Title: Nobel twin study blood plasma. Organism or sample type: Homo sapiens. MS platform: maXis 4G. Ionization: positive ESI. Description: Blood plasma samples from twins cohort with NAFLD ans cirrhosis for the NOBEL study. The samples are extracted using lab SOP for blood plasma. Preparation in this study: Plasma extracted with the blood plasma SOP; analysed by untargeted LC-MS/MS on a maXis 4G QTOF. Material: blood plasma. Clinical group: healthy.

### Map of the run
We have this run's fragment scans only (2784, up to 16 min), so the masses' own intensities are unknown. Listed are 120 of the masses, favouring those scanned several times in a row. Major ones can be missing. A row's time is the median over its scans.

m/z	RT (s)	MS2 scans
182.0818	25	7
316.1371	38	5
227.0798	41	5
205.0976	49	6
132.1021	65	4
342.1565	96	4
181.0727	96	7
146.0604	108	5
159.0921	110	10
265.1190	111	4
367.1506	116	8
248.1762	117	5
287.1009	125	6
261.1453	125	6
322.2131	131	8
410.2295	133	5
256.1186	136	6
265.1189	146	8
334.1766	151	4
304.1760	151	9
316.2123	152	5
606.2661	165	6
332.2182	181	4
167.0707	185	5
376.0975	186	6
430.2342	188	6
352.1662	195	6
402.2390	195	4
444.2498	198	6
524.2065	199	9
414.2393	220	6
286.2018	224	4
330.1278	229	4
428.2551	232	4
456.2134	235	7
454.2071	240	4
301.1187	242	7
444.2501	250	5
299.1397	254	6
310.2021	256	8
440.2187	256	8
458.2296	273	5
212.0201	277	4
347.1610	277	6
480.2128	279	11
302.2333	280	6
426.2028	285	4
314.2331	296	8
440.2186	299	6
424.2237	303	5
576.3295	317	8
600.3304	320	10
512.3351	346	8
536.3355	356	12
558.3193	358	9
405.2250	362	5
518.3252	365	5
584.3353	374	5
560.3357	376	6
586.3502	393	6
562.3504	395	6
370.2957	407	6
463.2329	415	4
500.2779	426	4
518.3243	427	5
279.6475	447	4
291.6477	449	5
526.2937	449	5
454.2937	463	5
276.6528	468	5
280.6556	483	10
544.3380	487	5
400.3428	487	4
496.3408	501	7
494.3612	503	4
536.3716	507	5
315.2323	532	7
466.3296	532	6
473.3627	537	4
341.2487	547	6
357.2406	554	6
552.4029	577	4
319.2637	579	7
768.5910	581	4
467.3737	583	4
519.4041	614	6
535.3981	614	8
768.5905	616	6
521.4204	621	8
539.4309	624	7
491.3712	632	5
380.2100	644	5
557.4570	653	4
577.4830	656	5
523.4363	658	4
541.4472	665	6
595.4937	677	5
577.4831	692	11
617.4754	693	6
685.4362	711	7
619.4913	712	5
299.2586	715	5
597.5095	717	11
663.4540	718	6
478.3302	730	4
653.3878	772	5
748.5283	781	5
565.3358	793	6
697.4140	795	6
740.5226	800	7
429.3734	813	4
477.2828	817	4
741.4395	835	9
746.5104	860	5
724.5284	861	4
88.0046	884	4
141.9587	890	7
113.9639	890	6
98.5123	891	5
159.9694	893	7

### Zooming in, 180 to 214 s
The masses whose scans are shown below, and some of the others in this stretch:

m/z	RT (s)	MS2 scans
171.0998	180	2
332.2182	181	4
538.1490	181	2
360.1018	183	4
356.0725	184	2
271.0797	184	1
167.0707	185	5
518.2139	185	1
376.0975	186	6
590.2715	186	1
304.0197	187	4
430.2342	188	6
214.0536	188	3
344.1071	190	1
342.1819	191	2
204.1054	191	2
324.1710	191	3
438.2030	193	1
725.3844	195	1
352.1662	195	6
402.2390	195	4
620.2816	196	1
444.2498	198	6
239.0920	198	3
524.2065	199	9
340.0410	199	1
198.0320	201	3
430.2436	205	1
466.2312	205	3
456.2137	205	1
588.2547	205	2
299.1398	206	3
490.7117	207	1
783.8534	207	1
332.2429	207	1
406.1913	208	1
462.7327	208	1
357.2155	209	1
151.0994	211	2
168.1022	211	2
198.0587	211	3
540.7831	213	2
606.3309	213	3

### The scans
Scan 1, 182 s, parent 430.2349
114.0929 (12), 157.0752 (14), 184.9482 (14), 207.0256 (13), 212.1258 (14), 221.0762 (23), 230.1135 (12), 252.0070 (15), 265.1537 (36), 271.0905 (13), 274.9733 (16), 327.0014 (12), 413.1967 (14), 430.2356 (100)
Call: Tentative composition C23H32N3O5+. This scan alone may not settle the call.

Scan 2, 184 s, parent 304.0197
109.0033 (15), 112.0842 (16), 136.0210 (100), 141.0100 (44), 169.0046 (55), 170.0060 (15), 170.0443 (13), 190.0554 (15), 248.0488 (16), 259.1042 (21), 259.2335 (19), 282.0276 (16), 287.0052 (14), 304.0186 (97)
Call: Tentative composition C15H11ClNO2S+.

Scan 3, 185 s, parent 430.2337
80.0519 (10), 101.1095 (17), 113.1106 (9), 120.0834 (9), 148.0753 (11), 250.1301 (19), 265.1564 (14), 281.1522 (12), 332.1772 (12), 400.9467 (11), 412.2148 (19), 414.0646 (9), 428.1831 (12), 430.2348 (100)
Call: Tentative composition C23H32N3O5+. This scan alone may not settle the call.

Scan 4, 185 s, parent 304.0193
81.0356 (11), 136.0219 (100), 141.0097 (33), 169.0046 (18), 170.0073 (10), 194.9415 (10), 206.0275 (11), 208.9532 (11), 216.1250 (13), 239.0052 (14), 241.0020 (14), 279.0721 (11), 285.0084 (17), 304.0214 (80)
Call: Tentative composition C15H11ClNO2S+.
Peak formulas, by exact mass:
- 136.0219: C7H6NS+
- 141.0097: C7H6ClO+
- 169.0046: C8H6ClO2+
- 206.0275: C10H8NO2S+
- 304.0214: precursor

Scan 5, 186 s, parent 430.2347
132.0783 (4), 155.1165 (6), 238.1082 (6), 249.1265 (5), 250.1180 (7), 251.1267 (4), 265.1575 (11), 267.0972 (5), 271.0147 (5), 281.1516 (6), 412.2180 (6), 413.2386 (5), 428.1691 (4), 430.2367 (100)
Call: Tentative composition C23H32N3O5+. This scan alone may not settle the call.

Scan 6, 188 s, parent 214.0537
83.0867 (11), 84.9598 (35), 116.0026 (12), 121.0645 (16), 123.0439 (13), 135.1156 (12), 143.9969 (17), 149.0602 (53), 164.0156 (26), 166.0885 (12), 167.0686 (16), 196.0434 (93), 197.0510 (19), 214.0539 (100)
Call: Tentative composition C9H12NO3S+.
Peak formulas, by exact mass:
- 121.0645: C8H9O+
- 123.0439: C7H7O2+
- 149.0602: C9H9O2+
- 196.0434: C9H10NO2S+
- 197.0510: C9H11NO2S+•
- 214.0539: precursor

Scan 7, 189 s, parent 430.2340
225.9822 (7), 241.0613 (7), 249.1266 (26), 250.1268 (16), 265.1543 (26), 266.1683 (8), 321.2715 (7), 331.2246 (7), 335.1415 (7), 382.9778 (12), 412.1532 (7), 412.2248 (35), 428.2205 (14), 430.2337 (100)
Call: Tentative composition C23H32N3O5+.

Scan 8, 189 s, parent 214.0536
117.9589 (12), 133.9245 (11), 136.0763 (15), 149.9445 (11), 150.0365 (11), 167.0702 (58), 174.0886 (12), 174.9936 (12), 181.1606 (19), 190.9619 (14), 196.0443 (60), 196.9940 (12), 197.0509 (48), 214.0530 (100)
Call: Tentative composition C9H12NO3S+. This scan alone may not settle the call.

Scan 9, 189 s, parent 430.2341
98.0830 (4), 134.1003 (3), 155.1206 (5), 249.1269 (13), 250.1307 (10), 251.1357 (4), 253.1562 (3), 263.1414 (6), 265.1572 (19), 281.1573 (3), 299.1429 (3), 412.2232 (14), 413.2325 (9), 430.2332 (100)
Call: Tentative composition C23H32N3O5+.
Peak formulas, by exact mass:
- 249.1269: C18H17O+
- 250.1307: C13H18N2O3+•
- 263.1414: C17H17N3+•
- 265.1572: C17H19N3+•
- 299.1429: C22H19O+
- 412.2232: C23H30N3O4+
- 413.2325: C23H31N3O4+•
- 430.2332: precursor

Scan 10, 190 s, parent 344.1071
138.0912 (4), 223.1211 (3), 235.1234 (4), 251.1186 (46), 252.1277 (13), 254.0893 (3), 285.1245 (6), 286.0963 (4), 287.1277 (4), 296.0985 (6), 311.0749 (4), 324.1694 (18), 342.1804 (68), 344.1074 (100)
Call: Ion formula C17H18N3O3S+; adduct and structure open. This scan alone may not settle the call.

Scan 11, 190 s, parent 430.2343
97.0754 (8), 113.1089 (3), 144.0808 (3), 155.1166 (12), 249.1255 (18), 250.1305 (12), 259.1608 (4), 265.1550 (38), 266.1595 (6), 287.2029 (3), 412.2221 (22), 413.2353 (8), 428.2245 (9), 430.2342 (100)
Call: Tentative composition C23H32N3O5+.

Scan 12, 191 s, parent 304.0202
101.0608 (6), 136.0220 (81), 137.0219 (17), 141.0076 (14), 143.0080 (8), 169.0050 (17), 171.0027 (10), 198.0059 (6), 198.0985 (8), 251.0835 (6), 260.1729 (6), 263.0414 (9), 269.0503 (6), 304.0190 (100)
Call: Tentative composition C15H11ClNO2S+. This scan alone may not settle the call.
Candidates for C15H11ClNO2S [M]+, with the chance of each:
- O=C(O)C(c1ccccc1Cl)[n+]1ccc2sccc2c1 0.10
- not listed 0.90
Peak formulas, by exact mass:
- 136.0220: C7H6NS+
- 169.0050: C8H6ClO2+
- 304.0190: precursor

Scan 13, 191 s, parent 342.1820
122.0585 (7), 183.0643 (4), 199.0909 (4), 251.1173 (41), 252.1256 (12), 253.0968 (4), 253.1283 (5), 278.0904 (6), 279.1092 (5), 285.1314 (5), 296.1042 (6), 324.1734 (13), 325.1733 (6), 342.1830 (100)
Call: C19H24N3O3+; most likely C19H23N3O3 as [M+H]+. No structure assigned.
Peak formulas, by exact mass:
- 183.0643: C7H9N3O3+•
- 251.1173: C16H15N2O+
- 252.1256: C16H16N2O+•
- 253.0968: C15H13N2O2+
- 342.1830: precursor

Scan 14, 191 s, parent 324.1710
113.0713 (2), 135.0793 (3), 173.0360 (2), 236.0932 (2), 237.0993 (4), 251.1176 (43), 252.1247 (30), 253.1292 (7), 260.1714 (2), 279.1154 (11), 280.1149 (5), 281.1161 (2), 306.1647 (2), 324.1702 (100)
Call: Ion formula C19H22N3O2+; adduct and structure open. This scan alone may not settle the call.

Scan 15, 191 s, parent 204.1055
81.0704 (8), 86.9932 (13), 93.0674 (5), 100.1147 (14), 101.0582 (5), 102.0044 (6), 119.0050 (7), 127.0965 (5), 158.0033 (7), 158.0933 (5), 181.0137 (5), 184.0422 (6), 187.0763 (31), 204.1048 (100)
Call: Tentative composition C9H18NO2S+.

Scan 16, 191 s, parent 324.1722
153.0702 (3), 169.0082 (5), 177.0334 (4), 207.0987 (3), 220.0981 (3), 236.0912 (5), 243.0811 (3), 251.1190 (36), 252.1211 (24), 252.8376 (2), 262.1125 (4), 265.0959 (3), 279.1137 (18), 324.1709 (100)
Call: C19H22N3O2+; most likely C19H21N3O2 as [M+H]+. No structure assigned. This scan alone may not settle the call.
Peak formulas, by exact mass:
- 153.0702: C12H9+
- 251.1190: C16H15N2O+
- 279.1137: C17H15N2O2+
- 324.1709: precursor

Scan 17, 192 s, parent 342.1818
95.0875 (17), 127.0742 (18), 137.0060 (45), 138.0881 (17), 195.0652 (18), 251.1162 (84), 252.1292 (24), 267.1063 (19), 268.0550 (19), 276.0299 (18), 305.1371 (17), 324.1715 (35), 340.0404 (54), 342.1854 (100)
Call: Neutral losses: H2O to 324.1715. No confident formula. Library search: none.

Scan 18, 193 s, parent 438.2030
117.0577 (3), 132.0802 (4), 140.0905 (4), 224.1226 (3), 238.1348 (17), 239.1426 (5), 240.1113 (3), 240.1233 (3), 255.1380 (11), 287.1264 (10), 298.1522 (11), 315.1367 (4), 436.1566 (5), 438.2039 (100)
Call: No confident formula. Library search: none.

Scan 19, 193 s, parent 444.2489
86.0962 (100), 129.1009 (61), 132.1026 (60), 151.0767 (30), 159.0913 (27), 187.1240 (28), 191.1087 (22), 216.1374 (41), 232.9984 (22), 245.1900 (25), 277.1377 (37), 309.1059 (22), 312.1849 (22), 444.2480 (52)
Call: Tentative composition C24H34N3O5+. This scan alone may not settle the call.

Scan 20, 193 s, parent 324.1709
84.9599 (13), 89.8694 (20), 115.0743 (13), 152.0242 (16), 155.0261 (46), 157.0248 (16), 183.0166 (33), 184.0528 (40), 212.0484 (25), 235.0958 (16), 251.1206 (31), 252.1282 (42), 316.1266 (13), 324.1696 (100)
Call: Ion formula C19H22N3O2+; adduct and structure open. This scan alone may not settle the call.

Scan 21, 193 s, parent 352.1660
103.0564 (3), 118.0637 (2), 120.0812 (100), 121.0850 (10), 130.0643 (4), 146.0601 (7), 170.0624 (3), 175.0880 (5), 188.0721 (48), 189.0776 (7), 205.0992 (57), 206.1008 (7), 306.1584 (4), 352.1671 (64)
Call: [M+H]+ of H-phe-trp-oh (C20H21N3O3); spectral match. NC(Cc1ccccc1)C(=O)NC(Cc1c[nH]c2ccccc12)C(=O)O Regioisomers cannot be ruled out by MS2. Compound class: Organic acids and derivatives > Carboxylic acids and derivatives.
Peak formulas, by exact mass:
- 120.0812: C8H10N+ phenylalanine immonium
- 146.0601: C9H8NO+
- 352.1671: precursor

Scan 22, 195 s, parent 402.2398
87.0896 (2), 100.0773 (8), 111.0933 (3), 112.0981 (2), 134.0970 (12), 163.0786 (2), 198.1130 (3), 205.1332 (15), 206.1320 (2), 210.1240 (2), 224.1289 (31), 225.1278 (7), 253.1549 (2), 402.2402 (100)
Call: C22H32N3O4+; most likely C22H31N3O4 as [M+H]+. No structure assigned.
Candidates for C22H31N3O4 [M+H]+, with the chance of each:
- COc1ccccc1OCC(O)CNCCNCC(=O)Nc1c(C)cccc1C (in silico) 0.17
- not listed 0.83
Peak formulas, by exact mass:
- 134.0970: C9H12N+
- 198.1130: C10H16NO3+
- 205.1332: C12H17N2O+
- 210.1240: C10H16N3O2+
- 224.1289: C12H18NO3+
- 225.1278: C16H17O+
- 253.1549: C13H21N2O3+
- 402.2402: precursor

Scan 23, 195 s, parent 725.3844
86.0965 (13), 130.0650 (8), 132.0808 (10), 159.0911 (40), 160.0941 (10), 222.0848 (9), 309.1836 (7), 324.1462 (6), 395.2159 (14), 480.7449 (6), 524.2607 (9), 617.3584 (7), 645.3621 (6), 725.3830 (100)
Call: By mass alone: 132.0808 C9H10N+, 130.0650 C9H8N+, 86.0965 C5H12N+. Commonly read as 130.0650 (indole methylene), 86.0965 (leucine or isoleucine immonium), though other structures fit. No confident formula. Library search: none.

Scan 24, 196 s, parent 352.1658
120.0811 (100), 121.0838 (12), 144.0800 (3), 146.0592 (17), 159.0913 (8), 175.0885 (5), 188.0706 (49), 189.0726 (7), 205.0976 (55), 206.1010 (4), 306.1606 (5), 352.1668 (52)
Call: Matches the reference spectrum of H-phe-trp-oh. Formula C20H21N3O3, ion [M+H]+, structure NC(Cc1ccccc1)C(=O)NC(Cc1c[nH]c2ccccc12)C(=O)O. Class: Carboxylic acids and derivatives.
Peak formulas, by exact mass:
- 120.0811: C8H10N+ phenylalanine immonium
- 144.0800: C10H10N+
- 159.0913: C10H11N2+ tryptophan immonium
- 188.0706: C11H10NO2+
- 205.0976: C11H13N2O2+
- 306.1606: C19H20N3O+
- 352.1668: precursor

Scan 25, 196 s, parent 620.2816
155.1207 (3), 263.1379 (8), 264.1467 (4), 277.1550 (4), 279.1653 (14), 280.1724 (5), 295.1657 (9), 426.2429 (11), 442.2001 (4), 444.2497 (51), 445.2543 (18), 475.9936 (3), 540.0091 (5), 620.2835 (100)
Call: Tentative composition C30H42N3O11+.
Peak formulas, by exact mass:
- 277.1550: C15H21N2O3+
- 295.1657: C15H23N2O4+
- 426.2429: C29H32NO2+
- 444.2497: C24H34N3O5+
- 620.2835: precursor

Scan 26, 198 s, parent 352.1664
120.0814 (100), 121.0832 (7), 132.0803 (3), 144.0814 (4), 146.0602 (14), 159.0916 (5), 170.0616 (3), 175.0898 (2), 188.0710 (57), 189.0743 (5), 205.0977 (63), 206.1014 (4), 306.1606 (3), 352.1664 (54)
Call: Putatively H-phe-trp-oh (C20H21N3O3, [M+H]+): NC(Cc1ccccc1)C(=O)NC(Cc1c[nH]c2ccccc12)C(=O)O Regioisomers cannot be ruled out by MS2. Belongs to Organic acids and derivatives > Carboxylic acids and derivatives.
Peak formulas, by exact mass:
- 120.0814: C8H10N+ phenylalanine immonium
- 146.0602: C9H8NO+
- 159.0916: C10H11N2+ tryptophan immonium
- 188.0710: C11H10NO2+
- 205.0977: C11H13N2O2+
- 306.1606: C19H20N3O+
- 352.1664: precursor

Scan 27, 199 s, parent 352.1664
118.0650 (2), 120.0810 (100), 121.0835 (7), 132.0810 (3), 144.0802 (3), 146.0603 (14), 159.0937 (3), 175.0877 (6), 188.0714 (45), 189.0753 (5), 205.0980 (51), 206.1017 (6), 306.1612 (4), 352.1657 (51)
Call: Putatively H-phe-trp-oh (C20H21N3O3, [M+H]+): NC(Cc1ccccc1)C(=O)NC(Cc1c[nH]c2ccccc12)C(=O)O. (Carboxylic acids and derivatives).
Peak formulas, by exact mass:
- 120.0810: C8H10N+ phenylalanine immonium
- 146.0603: C9H8NO+
- 175.0877: C10H11N2O+
- 188.0714: C11H10NO2+
- 205.0980: C11H13N2O2+
- 306.1612: C19H20N3O+
- 352.1657: precursor

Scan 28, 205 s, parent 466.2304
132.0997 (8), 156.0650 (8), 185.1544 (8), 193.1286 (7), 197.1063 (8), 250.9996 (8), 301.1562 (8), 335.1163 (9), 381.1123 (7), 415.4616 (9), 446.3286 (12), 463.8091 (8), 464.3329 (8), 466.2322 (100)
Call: Tentative composition C24H33N3NaO5+. Another ion of the same compound would help confirm this.

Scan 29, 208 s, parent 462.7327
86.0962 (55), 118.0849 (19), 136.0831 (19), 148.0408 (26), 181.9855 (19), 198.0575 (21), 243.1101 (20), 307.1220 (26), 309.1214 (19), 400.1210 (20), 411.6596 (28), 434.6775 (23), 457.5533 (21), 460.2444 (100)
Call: By mass alone: 86.0962 C5H12N+. Commonly read as 86.0962 (leucine or isoleucine immonium), though other structures fit. No confident formula. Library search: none.

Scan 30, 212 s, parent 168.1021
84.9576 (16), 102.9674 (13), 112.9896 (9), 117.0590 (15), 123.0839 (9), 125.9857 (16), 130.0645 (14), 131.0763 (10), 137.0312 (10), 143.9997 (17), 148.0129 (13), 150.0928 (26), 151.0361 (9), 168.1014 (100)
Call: C9H14NO2+; most likely C9H13NO2 as [M+H]+. No structure assigned.

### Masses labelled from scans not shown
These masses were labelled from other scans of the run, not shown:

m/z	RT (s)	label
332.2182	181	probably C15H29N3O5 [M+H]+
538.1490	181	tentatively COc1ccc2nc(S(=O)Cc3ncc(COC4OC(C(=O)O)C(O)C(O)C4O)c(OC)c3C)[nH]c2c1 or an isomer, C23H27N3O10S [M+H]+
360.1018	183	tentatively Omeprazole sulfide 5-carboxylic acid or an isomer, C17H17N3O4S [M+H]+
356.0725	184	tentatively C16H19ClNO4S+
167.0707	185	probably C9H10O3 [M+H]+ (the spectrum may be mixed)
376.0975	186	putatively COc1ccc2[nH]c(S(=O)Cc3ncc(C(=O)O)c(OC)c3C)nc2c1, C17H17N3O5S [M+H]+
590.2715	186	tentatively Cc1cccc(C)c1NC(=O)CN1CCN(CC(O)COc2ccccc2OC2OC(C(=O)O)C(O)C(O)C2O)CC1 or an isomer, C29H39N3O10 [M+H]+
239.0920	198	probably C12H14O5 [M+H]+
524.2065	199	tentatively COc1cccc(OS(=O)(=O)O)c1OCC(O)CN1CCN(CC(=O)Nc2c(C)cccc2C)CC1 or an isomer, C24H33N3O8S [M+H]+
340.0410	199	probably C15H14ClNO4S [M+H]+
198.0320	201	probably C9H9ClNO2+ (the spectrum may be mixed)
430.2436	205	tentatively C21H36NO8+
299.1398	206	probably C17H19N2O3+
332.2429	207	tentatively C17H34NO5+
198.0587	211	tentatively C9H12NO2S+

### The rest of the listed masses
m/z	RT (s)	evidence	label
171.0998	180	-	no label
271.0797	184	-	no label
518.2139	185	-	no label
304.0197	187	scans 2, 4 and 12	tentatively C15H11ClNO2S+
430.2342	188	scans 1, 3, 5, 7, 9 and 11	tentatively C23H32N3O5+
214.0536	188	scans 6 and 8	tentatively C9H12NO3S+
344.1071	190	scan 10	probably C17H18N3O3S+
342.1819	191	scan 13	probably C19H23N3O3 [M+H]+
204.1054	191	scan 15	tentatively C9H18NO2S+
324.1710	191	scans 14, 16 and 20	probably C19H21N3O2 [M+H]+
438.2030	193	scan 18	no label
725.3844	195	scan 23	no label
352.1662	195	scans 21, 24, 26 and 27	putatively H-phe-trp-oh, C20H21N3O3 [M+H]+
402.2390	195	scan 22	probably C22H31N3O4 [M+H]+
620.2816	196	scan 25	tentatively C30H42N3O11+
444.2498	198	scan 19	tentatively C24H34N3O5+
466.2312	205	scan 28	tentatively C24H33N3NaO5+
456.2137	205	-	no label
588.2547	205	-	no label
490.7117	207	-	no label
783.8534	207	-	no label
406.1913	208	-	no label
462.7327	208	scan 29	no label
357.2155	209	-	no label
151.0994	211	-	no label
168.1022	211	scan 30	probably C9H13NO2 [M+H]+
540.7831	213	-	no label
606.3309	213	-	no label